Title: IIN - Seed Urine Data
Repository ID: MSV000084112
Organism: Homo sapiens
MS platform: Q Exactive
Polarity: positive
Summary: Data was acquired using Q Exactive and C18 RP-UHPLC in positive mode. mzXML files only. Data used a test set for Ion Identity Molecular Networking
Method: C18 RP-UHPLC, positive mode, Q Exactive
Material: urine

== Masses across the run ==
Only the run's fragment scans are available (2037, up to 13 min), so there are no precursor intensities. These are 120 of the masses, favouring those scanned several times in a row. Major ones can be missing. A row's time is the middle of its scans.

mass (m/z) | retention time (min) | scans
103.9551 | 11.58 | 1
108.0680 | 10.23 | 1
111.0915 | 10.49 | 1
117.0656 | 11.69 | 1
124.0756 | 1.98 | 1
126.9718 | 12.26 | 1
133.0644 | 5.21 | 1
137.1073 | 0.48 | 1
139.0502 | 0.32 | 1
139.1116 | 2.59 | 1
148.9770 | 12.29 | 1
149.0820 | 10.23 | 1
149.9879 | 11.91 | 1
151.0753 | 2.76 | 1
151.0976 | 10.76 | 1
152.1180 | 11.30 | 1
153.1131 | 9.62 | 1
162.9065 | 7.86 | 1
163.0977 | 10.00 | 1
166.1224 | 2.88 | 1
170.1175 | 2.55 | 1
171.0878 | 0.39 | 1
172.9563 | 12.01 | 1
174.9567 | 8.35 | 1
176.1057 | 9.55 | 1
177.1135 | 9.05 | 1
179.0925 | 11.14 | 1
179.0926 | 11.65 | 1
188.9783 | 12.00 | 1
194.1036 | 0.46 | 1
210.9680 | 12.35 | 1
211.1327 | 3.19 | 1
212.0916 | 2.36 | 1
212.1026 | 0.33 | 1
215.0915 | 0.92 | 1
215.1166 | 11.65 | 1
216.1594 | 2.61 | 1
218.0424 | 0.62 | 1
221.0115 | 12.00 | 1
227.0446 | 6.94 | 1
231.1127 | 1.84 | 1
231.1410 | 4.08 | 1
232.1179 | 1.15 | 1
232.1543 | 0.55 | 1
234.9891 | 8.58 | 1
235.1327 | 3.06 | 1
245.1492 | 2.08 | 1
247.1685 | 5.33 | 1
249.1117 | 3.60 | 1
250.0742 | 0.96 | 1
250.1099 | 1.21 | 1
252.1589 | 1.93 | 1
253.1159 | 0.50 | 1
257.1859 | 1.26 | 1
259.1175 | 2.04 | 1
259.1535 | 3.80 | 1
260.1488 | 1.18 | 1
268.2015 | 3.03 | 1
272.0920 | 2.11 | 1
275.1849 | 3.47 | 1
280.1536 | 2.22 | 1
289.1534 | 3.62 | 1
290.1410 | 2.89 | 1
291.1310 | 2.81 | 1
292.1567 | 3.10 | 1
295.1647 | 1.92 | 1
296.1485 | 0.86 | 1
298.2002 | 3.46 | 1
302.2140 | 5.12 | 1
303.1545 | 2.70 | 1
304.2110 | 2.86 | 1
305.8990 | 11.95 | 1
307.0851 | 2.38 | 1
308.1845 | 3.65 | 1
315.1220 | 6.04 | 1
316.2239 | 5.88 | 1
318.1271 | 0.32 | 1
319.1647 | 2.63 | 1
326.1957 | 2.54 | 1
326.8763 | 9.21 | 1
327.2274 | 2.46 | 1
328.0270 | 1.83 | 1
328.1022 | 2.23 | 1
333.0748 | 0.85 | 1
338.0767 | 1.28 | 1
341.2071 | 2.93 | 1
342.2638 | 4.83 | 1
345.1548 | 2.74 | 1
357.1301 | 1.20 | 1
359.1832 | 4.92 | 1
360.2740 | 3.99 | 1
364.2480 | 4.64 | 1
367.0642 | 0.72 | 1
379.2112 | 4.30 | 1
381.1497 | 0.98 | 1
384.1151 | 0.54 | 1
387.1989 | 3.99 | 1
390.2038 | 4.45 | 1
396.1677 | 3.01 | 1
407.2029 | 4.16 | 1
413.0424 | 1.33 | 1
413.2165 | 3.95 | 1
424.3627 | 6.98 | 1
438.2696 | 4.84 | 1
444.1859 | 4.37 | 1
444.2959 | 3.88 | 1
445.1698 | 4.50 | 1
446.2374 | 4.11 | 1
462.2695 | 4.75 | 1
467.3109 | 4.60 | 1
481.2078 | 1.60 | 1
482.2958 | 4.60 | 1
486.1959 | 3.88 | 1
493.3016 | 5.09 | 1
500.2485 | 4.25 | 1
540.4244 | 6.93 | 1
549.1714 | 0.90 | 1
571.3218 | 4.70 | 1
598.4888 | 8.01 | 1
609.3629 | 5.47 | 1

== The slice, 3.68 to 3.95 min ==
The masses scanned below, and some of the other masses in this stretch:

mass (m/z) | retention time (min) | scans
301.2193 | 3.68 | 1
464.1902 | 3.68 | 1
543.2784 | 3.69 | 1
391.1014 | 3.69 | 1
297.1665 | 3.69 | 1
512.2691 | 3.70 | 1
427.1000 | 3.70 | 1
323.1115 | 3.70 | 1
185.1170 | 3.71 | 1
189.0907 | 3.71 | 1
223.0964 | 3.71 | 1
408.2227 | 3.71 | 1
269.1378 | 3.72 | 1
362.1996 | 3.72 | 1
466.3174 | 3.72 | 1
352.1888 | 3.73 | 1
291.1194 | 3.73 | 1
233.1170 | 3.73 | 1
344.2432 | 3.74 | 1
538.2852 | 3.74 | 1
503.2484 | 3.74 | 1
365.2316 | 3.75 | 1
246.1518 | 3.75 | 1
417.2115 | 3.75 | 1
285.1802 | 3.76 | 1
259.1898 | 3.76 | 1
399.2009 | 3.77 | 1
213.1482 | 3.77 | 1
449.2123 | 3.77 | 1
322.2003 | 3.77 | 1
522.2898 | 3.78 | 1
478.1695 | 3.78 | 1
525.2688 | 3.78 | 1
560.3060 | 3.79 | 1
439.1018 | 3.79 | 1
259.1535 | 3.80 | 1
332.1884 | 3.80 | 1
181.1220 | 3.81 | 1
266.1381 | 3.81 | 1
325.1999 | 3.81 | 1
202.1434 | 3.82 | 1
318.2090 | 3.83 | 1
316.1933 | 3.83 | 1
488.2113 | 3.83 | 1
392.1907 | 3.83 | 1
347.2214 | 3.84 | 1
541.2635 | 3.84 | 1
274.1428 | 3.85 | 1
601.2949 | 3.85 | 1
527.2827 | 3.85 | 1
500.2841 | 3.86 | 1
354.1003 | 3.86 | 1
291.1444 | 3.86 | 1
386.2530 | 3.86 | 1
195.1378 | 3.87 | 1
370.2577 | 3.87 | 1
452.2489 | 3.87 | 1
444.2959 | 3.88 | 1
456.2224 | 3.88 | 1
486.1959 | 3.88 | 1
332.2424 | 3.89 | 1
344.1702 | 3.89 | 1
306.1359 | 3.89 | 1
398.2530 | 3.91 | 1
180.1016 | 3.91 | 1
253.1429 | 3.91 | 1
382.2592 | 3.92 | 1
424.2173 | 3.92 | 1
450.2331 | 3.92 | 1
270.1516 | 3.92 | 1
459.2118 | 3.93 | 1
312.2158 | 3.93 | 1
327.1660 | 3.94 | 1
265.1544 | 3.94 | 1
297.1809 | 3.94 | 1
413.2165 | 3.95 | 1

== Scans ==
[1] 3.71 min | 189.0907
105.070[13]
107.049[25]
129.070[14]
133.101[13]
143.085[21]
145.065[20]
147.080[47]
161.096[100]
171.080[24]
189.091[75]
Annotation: Composition C12H13O2+; not identified further. (p = 1.00).
Assigned peaks:
  105.070 C8H9+ (C4H4O2 lost)
  107.049 C7H7O+ (C5H6O lost)
  129.070 C10H9+ (C2H4O2 lost)
  133.101 C10H13+ (C2O2 lost)
  143.085 C11H11+ (CH2O2 lost)
  145.065 C10H9O+ (C2H4O lost)
  147.080 C10H11O+ (C2H2O lost)
  161.096 C11H13O+ (CO lost)
  171.080 C12H11O+ (H2O lost)
  189.091 C12H13O2+ precursor

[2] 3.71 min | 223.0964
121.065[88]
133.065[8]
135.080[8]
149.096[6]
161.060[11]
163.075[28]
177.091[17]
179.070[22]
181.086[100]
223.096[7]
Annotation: Composition C12H15O4+; not identified further. (p = 1.00).
Assigned peaks:
  121.065 C8H9O+
  133.065 C9H9O+ (C3H6O3 lost)
  135.080 C9H11O+ (C3H4O3 lost)
  149.096 C10H13O+ (C2H2O3 lost)
  161.060 C10H9O2+ (C2H6O2 lost)
  163.075 C10H11O2+ (C2H4O2 lost)
  177.091 C11H13O2+ (CH2O2 lost)
  179.070 C10H11O3+ (C2H4O lost)
  181.086 C10H13O3+ (C2H2O lost)
  223.096 C12H15O4+ precursor

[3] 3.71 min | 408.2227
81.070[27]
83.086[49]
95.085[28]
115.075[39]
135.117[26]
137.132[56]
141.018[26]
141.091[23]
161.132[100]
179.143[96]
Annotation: C18H34NO9+; most likely C18H30O9 as [M+NH4]+. No structure assigned. (p = 0.94).
Assigned peaks:
  81.070 C6H9+
  83.086 C6H11+
  95.085 C7H11+
  115.075 C6H11O2+
  135.117 C10H15+
  137.132 C10H17+
  141.018 C6H5O4+
  141.091 C8H13O2+
  161.132 C12H17+
  179.143 C12H19O+

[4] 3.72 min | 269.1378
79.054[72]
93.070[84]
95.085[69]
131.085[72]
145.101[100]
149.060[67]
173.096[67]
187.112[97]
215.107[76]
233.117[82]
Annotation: Composition C14H21O5+; not identified further. (p = 1.00).
Assigned peaks:
  79.054 C6H7+
  93.070 C7H9+
  95.085 C7H11+
  131.085 C10H11+
  145.101 C11H13+
  149.060 C9H9O2+
  173.096 C12H13O+
  187.112 C13H15O+
  215.107 C14H15O2+ (3 H2O lost)
  233.117 C14H17O3+ (2 H2O lost)

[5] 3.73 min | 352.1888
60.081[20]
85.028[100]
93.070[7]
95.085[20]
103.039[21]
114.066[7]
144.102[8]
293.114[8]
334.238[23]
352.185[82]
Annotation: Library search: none. Candidate ion formulas, none certain: C22H26NO3+, score 0.08. Low-mass fragments fit 144.102 C7H14NO2+, 114.066 C4H8N3O+, 103.039 C4H7O3+, 95.085 C7H11+, 93.070 C7H9+, 85.028 C4H5O2+, 60.081 C3H10N+.

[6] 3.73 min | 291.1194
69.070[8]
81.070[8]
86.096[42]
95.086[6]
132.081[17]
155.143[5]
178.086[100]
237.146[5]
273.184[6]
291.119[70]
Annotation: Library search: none. Candidate ion formulas, none certain: C11H19N2O7+, score 0.10. Low-mass fragments fit 155.143 C10H19O+, 95.086 C7H11+, 86.096 C5H12N+, 81.070 C6H9+, 69.070 C5H9+.

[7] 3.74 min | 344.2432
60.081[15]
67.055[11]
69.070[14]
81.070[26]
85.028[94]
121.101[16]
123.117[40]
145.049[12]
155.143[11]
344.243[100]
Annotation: [M+H]+ of CAR 11:1;O, C18H33NO5 (rule-based lipid annotation). Only the carbons, unsaturation and extra oxygens of the chain are known.
Assigned peaks:
  60.081 C3H10N+
  67.055 C5H7+
  69.070 C5H9+
  81.070 C6H9+
  85.028 C4H5O2+
  121.101 C9H13+
  123.117 C9H15+
  145.049 C6H9O4+
  155.143 C10H19O+
  344.243 C18H34NO5+ precursor

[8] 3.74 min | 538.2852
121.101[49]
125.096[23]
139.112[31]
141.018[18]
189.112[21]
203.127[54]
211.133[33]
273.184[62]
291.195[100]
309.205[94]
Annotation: C24H44NO12+; most likely C24H40O12 as [M+NH4]+. No structure assigned. (p = 0.99).
Assigned peaks:
  121.101 C9H13+
  125.096 C8H13O+
  139.112 C9H15O+
  141.018 C6H5O4+
  189.112 C9H17O4+
  203.127 C10H19O4+
  211.133 C12H19O3+
  273.184 C18H25O2+
  291.195 C18H27O3+
  309.205 C18H29O4+

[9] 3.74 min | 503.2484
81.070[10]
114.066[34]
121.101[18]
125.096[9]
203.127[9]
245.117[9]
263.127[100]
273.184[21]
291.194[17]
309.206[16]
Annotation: Tentative composition C24H39O11+. (p = 0.75).
Assigned peaks:
  81.070 C6H9+
  121.101 C9H13+
  125.096 C8H13O+
  203.127 C10H19O4+
  245.117 C15H17O3+
  263.127 C15H19O4+
  273.184 C18H25O2+
  291.194 C18H27O3+
  309.206 C18H29O4+

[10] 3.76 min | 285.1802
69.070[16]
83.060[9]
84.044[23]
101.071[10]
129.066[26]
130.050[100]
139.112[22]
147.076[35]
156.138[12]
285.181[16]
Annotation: Composition C14H25N2O4+; not identified further. (p = 1.00).
Assigned peaks:
  69.070 C5H9+
  83.060 C4H7N2+
  84.044 C4H6NO+
  101.071 C4H9N2O+
  129.066 C5H9N2O2+
  130.050 C5H8NO3+
  139.112 C9H15O+
  147.076 C5H11N2O3+
  156.138 C9H18NO+
  285.181 C14H25N2O4+ precursor

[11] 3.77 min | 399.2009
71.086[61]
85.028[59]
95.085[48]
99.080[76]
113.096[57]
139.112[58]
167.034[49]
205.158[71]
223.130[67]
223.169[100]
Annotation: Composition C20H31O8+; not identified further. (p = 0.93).
Assigned peaks:
  71.086 C5H11+
  85.028 C4H5O2+
  95.085 C7H11+
  99.080 C6H11O+
  113.096 C7H13O+
  139.112 C9H15O+
  167.034 C8H7O4+
  205.158 C14H21O+
  223.169 C14H23O2+

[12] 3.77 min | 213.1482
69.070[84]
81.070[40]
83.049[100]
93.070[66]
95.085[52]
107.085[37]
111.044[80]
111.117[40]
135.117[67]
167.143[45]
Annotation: C12H21O3+; most likely C12H20O3 as [M+H]+. No structure assigned. (p = 0.71).
Assigned peaks:
  69.070 C5H9+
  81.070 C6H9+
  83.049 C5H7O+
  93.070 C7H9+
  95.085 C7H11+
  107.085 C8H11+
  111.044 C6H7O2+
  111.117 C8H15+
  135.117 C10H15+ (C2H6O3 lost)
  167.143 C11H19O+ (CH2O2 lost)
Structure candidates for C12H20O3 [M+H]+, most likely first:
  Dihydrojasmonic Acid, CCCCCC1C(=O)CCC1CC(=O)O 46%
  not listed 54%

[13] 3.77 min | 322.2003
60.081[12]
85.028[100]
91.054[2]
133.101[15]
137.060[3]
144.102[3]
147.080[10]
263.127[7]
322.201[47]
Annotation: C18H28NO4+; most likely C18H27NO4 as [M+H]+. No structure assigned. (p = 0.81).
Assigned peaks:
  60.081 C3H10N+
  85.028 C4H5O2+
  133.101 C10H13+
  147.080 C10H11O+
  263.127 C15H19O4+ (C3H9N lost)
  322.201 C18H28NO4+ precursor

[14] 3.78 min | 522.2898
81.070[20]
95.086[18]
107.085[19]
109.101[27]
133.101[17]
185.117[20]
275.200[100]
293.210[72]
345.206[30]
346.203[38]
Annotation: C24H44NO11+; most likely C24H40O11 as [M+NH4]+. No structure assigned. (p = 0.97).
Assigned peaks:
  81.070 C6H9+
  95.086 C7H11+
  107.085 C8H11+
  109.101 C8H13+
  133.101 C10H13+
  185.117 C10H17O3+
  275.200 C18H27O2+
  293.210 C18H29O3+
  345.206 C21H29O4+

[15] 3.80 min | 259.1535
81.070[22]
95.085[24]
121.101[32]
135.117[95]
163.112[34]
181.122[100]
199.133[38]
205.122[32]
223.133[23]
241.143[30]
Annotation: C13H23O5+; most likely C13H22O5 as [M+H]+. No structure assigned. (p = 0.97).
Assigned peaks:
  81.070 C6H9+
  95.085 C7H11+
  121.101 C9H13+
  135.117 C10H15+
  163.112 C11H15O+
  181.122 C11H17O2+ (C2H6O3 lost)
  199.133 C11H19O3+ (C2H4O2 lost)
  205.122 C13H17O2+ (3 H2O lost)
  223.133 C13H19O3+ (2 H2O lost)
  241.143 C13H21O4+ (H2O lost)
Structure candidates for C13H22O5 [M+H]+, most likely first:
  7-[(2R,5R)-5-(carboxymethyl)oxolan-2-yl]heptanoic acid, O=C(O)CCCCCCC1CCC(CC(=O)O)O1 38%
  not listed 62%

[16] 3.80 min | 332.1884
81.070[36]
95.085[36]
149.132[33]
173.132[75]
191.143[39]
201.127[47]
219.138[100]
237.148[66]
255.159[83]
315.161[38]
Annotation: Composition C16H30NO4S+; not identified further. (p = 0.90).
Assigned peaks:
  81.070 C6H9+
  95.085 C7H11+
  149.132 C11H17+
  173.132 C13H17+
  191.143 C13H19O+
  201.127 C14H17O+
  219.138 C14H19O2+
  237.148 C14H21O3+
  255.159 C14H23O4+ (C2H7NS lost)
  315.161 C16H27O4S+ (NH3 lost)

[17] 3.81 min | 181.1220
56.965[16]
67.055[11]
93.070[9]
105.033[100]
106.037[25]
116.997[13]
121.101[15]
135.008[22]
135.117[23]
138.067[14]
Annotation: Composition C11H17O2+; not identified further.

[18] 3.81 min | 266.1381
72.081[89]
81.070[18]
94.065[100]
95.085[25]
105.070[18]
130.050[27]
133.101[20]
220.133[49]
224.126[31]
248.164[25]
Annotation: Composition C14H20NO4+; not identified further. (p = 0.99).
Assigned peaks:
  72.081 C4H10N+
  81.070 C6H9+
  94.065 C6H8N+
  95.085 C7H11+
  105.070 C8H9+
  130.050 C5H8NO3+
  133.101 C10H13+
  220.133 C13H18NO2+ (CH2O2 lost)

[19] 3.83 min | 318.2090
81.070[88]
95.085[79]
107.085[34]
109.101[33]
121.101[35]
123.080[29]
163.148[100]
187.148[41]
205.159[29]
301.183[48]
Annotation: Composition C16H32NO3S+; not identified further. (p = 0.91).
Assigned peaks:
  81.070 C6H9+
  95.085 C7H11+
  107.085 C8H11+
  109.101 C8H13+
  121.101 C9H13+
  123.080 C8H11O+
  163.148 C12H19+
  187.148 C14H19+
  205.159 C14H21O+
  301.183 C16H29O3S+ (NH3 lost)

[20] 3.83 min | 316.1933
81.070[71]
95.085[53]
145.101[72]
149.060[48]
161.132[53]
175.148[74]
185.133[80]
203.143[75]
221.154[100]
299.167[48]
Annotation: Tentative composition C16H30NO3S+. (p = 0.81).
Assigned peaks:
  81.070 C6H9+
  95.085 C7H11+
  145.101 C11H13+
  149.060 C9H9O2+
  161.132 C12H17+
  175.148 C13H19+
  185.133 C14H17+
  203.143 C14H19O+
  221.154 C14H21O2+
  299.167 C16H27O3S+ (NH3 lost)

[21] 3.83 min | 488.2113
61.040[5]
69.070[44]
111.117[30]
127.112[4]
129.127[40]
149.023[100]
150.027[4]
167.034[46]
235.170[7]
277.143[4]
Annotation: C22H34NO11+; most likely C22H30O11 as [M+NH4]+. No structure assigned. (p = 0.97).
Assigned peaks:
  69.070 C5H9+
  111.117 C8H15+
  127.112 C8H15O+
  129.127 C8H17O+
  149.023 C8H5O3+
  167.034 C8H7O4+
  235.170 C15H23O2+
  277.143 C16H21O4+

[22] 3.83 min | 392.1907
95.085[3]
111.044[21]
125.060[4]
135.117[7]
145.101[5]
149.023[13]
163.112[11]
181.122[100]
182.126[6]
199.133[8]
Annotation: C17H30NO9+; most likely C17H26O9 as [M+NH4]+. No structure assigned. (p = 0.97).
Assigned peaks:
  111.044 C6H7O2+
  135.117 C10H15+
  145.101 C11H13+
  149.023 C8H5O3+
  163.112 C11H15O+
  181.122 C11H17O2+
  199.133 C11H19O3+

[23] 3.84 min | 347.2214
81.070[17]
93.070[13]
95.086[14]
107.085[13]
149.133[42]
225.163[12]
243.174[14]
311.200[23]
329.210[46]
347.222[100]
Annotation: Composition C21H31O4+; not identified further. (p = 1.00).
Assigned peaks:
  81.070 C6H9+
  93.070 C7H9+
  95.086 C7H11+
  107.085 C8H11+
  149.133 C11H17+
  225.163 C17H21+
  243.174 C17H23O+
  311.200 C21H27O2+ (2 H2O lost)
  329.210 C21H29O3+ (H2O lost)
  347.222 C21H31O4+ precursor

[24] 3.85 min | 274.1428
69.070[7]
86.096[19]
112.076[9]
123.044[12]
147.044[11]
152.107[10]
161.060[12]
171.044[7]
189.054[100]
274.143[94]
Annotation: Composition C16H20NO3+; not identified further. (p = 1.00).
Assigned peaks:
  69.070 C5H9+
  86.096 C5H12N+
  112.076 C6H10NO+
  123.044 C7H7O2+
  147.044 C9H7O2+
  152.107 C9H14NO+
  161.060 C10H9O2+
  171.044 C11H7O2+
  189.054 C11H9O3+ (C5H11N lost)
  274.143 C16H20NO3+ precursor

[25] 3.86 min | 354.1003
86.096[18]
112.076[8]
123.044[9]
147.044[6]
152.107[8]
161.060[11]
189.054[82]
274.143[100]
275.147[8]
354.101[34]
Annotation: C16H20NO6S+; most likely C16H19NO6S as [M+H]+. No structure assigned. (p = 0.98).
Assigned peaks:
  86.096 C5H12N+
  112.076 C6H10NO+
  123.044 C7H7O2+
  147.044 C9H7O2+
  152.107 C9H14NO+
  161.060 C10H9O2+
  189.054 C11H9O3+
  274.143 C16H20NO3+ (SO3 lost)
  354.101 C16H20NO6S+ precursor
Structure candidates for C16H19NO6S [M+H]+, most likely first:
  O=C(C=CC=Cc1ccc(O)c(OS(=O)(=O)O)c1)N1CCCCC1 (in silico) 8%
  O=C(C=CC=Cc1ccc(OS(=O)(=O)O)c(O)c1)N1CCCCC1 (in silico) 7%
  not listed 85%

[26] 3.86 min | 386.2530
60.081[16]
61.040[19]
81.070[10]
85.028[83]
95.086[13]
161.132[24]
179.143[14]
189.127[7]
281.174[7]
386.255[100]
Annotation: Level 3: CAR 13:2;O2 | C20H35NO6 | [M+H]+.
Assigned peaks:
  60.081 C3H10N+
  81.070 C6H9+
  85.028 C4H5O2+
  95.086 C7H11+
  161.132 C12H17+
  179.143 C12H19O+
  189.127 C13H17O+
  281.174 C16H25O4+
  386.255 C20H36NO6+ precursor

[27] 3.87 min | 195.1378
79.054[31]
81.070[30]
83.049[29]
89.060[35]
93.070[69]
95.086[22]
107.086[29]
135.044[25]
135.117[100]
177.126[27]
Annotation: Composition C12H19O2+; not identified further. May be an in-source fragment. (p = 1.00).
Assigned peaks:
  79.054 C6H7+
  81.070 C6H9+
  83.049 C5H7O+
  93.070 C7H9+
  95.086 C7H11+
  107.086 C8H11+ (C4H8O2 lost)
  135.117 C10H15+ (C2H4O2 lost)

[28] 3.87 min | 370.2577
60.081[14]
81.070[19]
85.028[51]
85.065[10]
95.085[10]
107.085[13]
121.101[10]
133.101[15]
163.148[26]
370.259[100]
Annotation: Level 3: CAR 13:2;O | C20H35NO5 | [M+H]+. Only the carbons, unsaturation and extra oxygens of the chain are known.
Assigned peaks:
  60.081 C3H10N+
  81.070 C6H9+
  85.028 C4H5O2+
  85.065 C5H9O+
  95.085 C7H11+
  107.085 C8H11+
  121.101 C9H13+
  133.101 C10H13+
  163.148 C12H19+
  370.259 C20H36NO5+ precursor

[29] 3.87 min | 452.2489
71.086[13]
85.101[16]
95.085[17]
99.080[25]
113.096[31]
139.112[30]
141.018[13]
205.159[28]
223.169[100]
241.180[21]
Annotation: C20H38NO10+; most likely C20H34O10 as [M+NH4]+. No structure assigned. (p = 0.92).
Assigned peaks:
  71.086 C5H11+
  85.101 C6H13+
  95.085 C7H11+
  99.080 C6H11O+
  113.096 C7H13O+
  139.112 C9H15O+
  141.018 C6H5O4+
  205.159 C14H21O+
  223.169 C14H23O2+
  241.180 C14H25O3+

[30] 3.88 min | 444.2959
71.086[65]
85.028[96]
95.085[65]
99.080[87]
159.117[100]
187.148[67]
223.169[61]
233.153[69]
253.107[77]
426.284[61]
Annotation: C23H42NO7+; most likely C23H41NO7 as [M+H]+. No structure assigned. (p = 0.78).
Assigned peaks:
  71.086 C5H11+
  85.028 C4H5O2+
  95.085 C7H11+
  99.080 C6H11O+
  159.117 C12H15+
  187.148 C14H19+
  223.169 C14H23O2+
  233.153 C15H21O2+
  426.284 C23H40NO6+ (H2O lost)

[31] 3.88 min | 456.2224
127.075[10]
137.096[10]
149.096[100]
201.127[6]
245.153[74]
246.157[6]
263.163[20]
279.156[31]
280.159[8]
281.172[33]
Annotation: C22H34NO9+; most likely C22H30O9 as [M+NH4]+. No structure assigned. (p = 0.97).
Assigned peaks:
  127.075 C7H11O2+
  137.096 C9H13O+
  149.096 C10H13O+
  201.127 C14H17O+
  245.153 C16H21O2+
  263.163 C16H23O3+

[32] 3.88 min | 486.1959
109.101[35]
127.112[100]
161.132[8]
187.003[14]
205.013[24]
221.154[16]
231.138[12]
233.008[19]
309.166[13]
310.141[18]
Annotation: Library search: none. Candidate ion formulas, none certain: C22H32NO11+, score 0.81. The first would be C22H28O11 as [M+NH4]+. If C22H32NO11+: assigned ions: 231.138 C15H19O2+, 221.154 C14H21O2+, 161.132 C12H17+, 127.112 C8H15O+, 109.101 C8H13+.

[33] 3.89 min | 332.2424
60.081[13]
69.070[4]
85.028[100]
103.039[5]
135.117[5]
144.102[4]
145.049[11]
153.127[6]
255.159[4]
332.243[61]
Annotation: acylcarnitine; CAR 10:0;O; C17H33NO5; [M+H]+.
Assigned peaks:
  60.081 C3H10N+
  85.028 C4H5O2+
  103.039 C4H7O3+
  135.117 C10H15+
  144.102 C7H14NO2+
  145.049 C6H9O4+
  153.127 C10H17O+
  255.159 C14H23O4+
  332.243 C17H34NO5+ precursor

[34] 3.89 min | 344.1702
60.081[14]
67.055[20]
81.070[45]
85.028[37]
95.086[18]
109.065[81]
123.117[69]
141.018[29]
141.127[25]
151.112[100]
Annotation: C16H26NO7+; most likely C16H22O7 as [M+NH4]+. No structure assigned. (p = 0.98).
Assigned peaks:
  67.055 C5H7+
  81.070 C6H9+
  85.028 C4H5O2+
  95.086 C7H11+
  109.065 C7H9O+
  123.117 C9H15+
  141.018 C6H5O4+
  141.127 C9H17O+
  151.112 C10H15O+

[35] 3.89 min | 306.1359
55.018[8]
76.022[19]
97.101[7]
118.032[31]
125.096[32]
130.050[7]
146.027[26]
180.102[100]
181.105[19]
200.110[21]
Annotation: C13H24NO5S+; most likely C13H23NO5S as [M+H]+. No structure assigned. (p = 0.95).
Assigned peaks:
  55.018 C3H3O+
  76.022 C2H6NS+
  97.101 C7H13+
  118.032 C4H8NOS+
  125.096 C8H13O+
  130.050 C5H8NO3+
  146.027 C5H8NO2S+
  180.102 C10H14NO2+
  200.110 C10H18NOS+

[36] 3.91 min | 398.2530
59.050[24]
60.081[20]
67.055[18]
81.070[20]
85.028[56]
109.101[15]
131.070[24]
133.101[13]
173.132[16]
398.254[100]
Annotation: Lipid: CAR 14:3;O2 (C21H35NO6, [M+H]+). Only the carbons, unsaturation and extra oxygens of the chain are known.
Assigned peaks:
  59.050 C3H7O+
  60.081 C3H10N+
  67.055 C5H7+
  81.070 C6H9+
  85.028 C4H5O2+
  109.101 C8H13+
  131.070 C6H11O3+
  133.101 C10H13+
  173.132 C13H17+
  398.254 C21H36NO6+ precursor

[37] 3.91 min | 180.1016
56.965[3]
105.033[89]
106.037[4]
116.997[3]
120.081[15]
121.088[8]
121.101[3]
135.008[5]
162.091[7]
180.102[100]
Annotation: Composition C10H14NO2+; not identified further. May be an in-source fragment. (p = 1.00).
Assigned peaks:
  105.033 C7H5O+ (C3H9NO lost)
  120.081 C8H10N+ (C2H4O2 lost)
  162.091 C10H12NO+ (H2O lost)
  180.102 C10H14NO2+ precursor

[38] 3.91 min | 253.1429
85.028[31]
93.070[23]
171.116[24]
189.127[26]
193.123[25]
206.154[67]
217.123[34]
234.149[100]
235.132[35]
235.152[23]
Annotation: C14H21O4+; most likely C14H20O4 as [M+H]+. No structure assigned. (p = 0.82).
Assigned peaks:
  85.028 C4H5O2+
  93.070 C7H9+
  171.116 C13H15+
  189.127 C13H17O+ (CH2O2 + H2O lost)
  193.123 C12H17O2+ (C2H4O2 lost)
  217.123 C14H17O2+ (2 H2O lost)
  235.132 C14H19O3+ (H2O lost)

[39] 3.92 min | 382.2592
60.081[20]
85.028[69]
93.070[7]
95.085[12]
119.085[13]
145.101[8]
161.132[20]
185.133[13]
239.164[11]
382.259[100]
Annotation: Fragments are those of a acylcarnitine. Mass fits CAR 14:3;O, C21H35NO5, as [M+H]+. The places of the oxygens and of any double bond are not determined.
Assigned peaks:
  60.081 C3H10N+
  85.028 C4H5O2+
  93.070 C7H9+
  95.085 C7H11+
  119.085 C9H11+
  145.101 C11H13+
  161.132 C12H17+
  185.133 C14H17+
  239.164 C14H23O3+
  382.259 C21H36NO5+ precursor

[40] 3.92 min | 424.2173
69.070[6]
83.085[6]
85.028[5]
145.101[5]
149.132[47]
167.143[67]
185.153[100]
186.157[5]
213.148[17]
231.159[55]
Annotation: C18H34NO10+; most likely C18H30O10 as [M+NH4]+. No structure assigned. (p = 0.76).
Assigned peaks:
  69.070 C5H9+
  83.085 C6H11+
  85.028 C4H5O2+
  145.101 C11H13+
  149.132 C11H17+
  167.143 C11H19O+
  185.153 C11H21O2+
  213.148 C12H21O3+
  231.159 C12H23O4+

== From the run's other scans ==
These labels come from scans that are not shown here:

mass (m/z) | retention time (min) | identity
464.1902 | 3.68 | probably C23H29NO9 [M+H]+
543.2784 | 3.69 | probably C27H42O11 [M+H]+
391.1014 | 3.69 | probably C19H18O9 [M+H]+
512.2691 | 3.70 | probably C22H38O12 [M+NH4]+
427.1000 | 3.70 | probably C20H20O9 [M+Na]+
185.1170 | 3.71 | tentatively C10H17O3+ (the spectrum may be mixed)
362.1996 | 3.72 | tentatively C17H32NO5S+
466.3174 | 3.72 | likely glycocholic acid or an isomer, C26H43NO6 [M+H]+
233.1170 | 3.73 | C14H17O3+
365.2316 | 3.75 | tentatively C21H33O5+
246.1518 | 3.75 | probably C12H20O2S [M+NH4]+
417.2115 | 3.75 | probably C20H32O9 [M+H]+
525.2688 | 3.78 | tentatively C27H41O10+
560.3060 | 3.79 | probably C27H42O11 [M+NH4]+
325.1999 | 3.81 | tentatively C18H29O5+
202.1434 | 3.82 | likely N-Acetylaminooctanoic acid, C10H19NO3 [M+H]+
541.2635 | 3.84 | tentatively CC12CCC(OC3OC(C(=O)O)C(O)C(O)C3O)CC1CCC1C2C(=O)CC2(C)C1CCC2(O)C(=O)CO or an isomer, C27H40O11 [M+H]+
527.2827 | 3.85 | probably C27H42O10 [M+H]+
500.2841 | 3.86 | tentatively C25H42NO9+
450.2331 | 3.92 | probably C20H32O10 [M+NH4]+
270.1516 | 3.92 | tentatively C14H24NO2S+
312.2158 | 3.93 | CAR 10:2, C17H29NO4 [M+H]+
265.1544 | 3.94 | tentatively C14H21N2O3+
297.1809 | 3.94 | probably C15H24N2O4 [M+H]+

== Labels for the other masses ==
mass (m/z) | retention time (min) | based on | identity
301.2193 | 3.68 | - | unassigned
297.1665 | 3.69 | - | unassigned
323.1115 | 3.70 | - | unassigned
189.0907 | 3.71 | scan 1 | C12H13O2+
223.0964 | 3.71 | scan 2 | C12H15O4+
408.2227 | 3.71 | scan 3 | probably C18H30O9 [M+NH4]+
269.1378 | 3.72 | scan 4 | C14H21O5+
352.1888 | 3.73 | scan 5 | unassigned
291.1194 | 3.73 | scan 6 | unassigned
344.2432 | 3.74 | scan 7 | CAR 11:1;O, C18H33NO5 [M+H]+
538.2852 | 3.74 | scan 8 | probably C24H40O12 [M+NH4]+
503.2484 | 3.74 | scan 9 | tentatively C24H39O11+
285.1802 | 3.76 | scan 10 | C14H25N2O4+
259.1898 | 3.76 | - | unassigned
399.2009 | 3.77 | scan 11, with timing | probably [M+H-H2O]+ of the molecule that gives 417.2115 (C20H32O9)
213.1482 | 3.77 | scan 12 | probably C12H20O3 [M+H]+
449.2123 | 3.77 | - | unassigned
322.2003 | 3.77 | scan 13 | probably C18H27NO4 [M+H]+
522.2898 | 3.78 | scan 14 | probably C24H40O11 [M+NH4]+
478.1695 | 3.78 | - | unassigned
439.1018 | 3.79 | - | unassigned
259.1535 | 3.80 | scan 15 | probably C13H22O5 [M+H]+
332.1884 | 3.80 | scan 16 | C16H30NO4S+
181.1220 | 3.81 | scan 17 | probably C11H17O2+
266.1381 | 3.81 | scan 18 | C14H20NO4+
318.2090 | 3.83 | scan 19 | C16H32NO3S+
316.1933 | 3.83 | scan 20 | tentatively C16H30NO3S+
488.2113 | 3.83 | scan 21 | probably C22H30O11 [M+NH4]+
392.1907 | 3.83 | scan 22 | probably C17H26O9 [M+NH4]+
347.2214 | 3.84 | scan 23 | C21H31O4+
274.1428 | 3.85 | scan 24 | C16H20NO3+
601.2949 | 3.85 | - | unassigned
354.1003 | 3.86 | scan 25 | probably C16H19NO6S [M+H]+
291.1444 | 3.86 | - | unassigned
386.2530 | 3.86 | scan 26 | CAR 13:2;O2, C20H35NO6 [M+H]+
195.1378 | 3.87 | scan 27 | C12H19O2+
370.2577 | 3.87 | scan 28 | CAR 13:2;O, C20H35NO5 [M+H]+
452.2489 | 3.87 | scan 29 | probably C20H34O10 [M+NH4]+
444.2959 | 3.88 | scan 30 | probably C23H41NO7 [M+H]+
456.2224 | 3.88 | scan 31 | probably C22H30O9 [M+NH4]+
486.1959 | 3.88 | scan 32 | unassigned
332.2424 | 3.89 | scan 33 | CAR 10:0;O, C17H33NO5 [M+H]+
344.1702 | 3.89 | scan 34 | probably C16H22O7 [M+NH4]+
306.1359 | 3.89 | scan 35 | probably C13H23NO5S [M+H]+
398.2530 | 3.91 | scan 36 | CAR 14:3;O2, C21H35NO6 [M+H]+
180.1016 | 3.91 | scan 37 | C10H14NO2+
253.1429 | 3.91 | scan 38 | probably C14H20O4 [M+H]+
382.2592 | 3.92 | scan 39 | CAR 14:3;O, C21H35NO5 [M+H]+
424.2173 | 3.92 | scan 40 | probably C18H30O10 [M+NH4]+
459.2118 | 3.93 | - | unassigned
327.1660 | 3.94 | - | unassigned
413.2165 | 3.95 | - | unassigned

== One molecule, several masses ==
- At 3.75 min, 2 masses probably come from one molecule, C20H32O9: 417.2115 [M+H]+ and 399.2009 [M+H-H2O]+.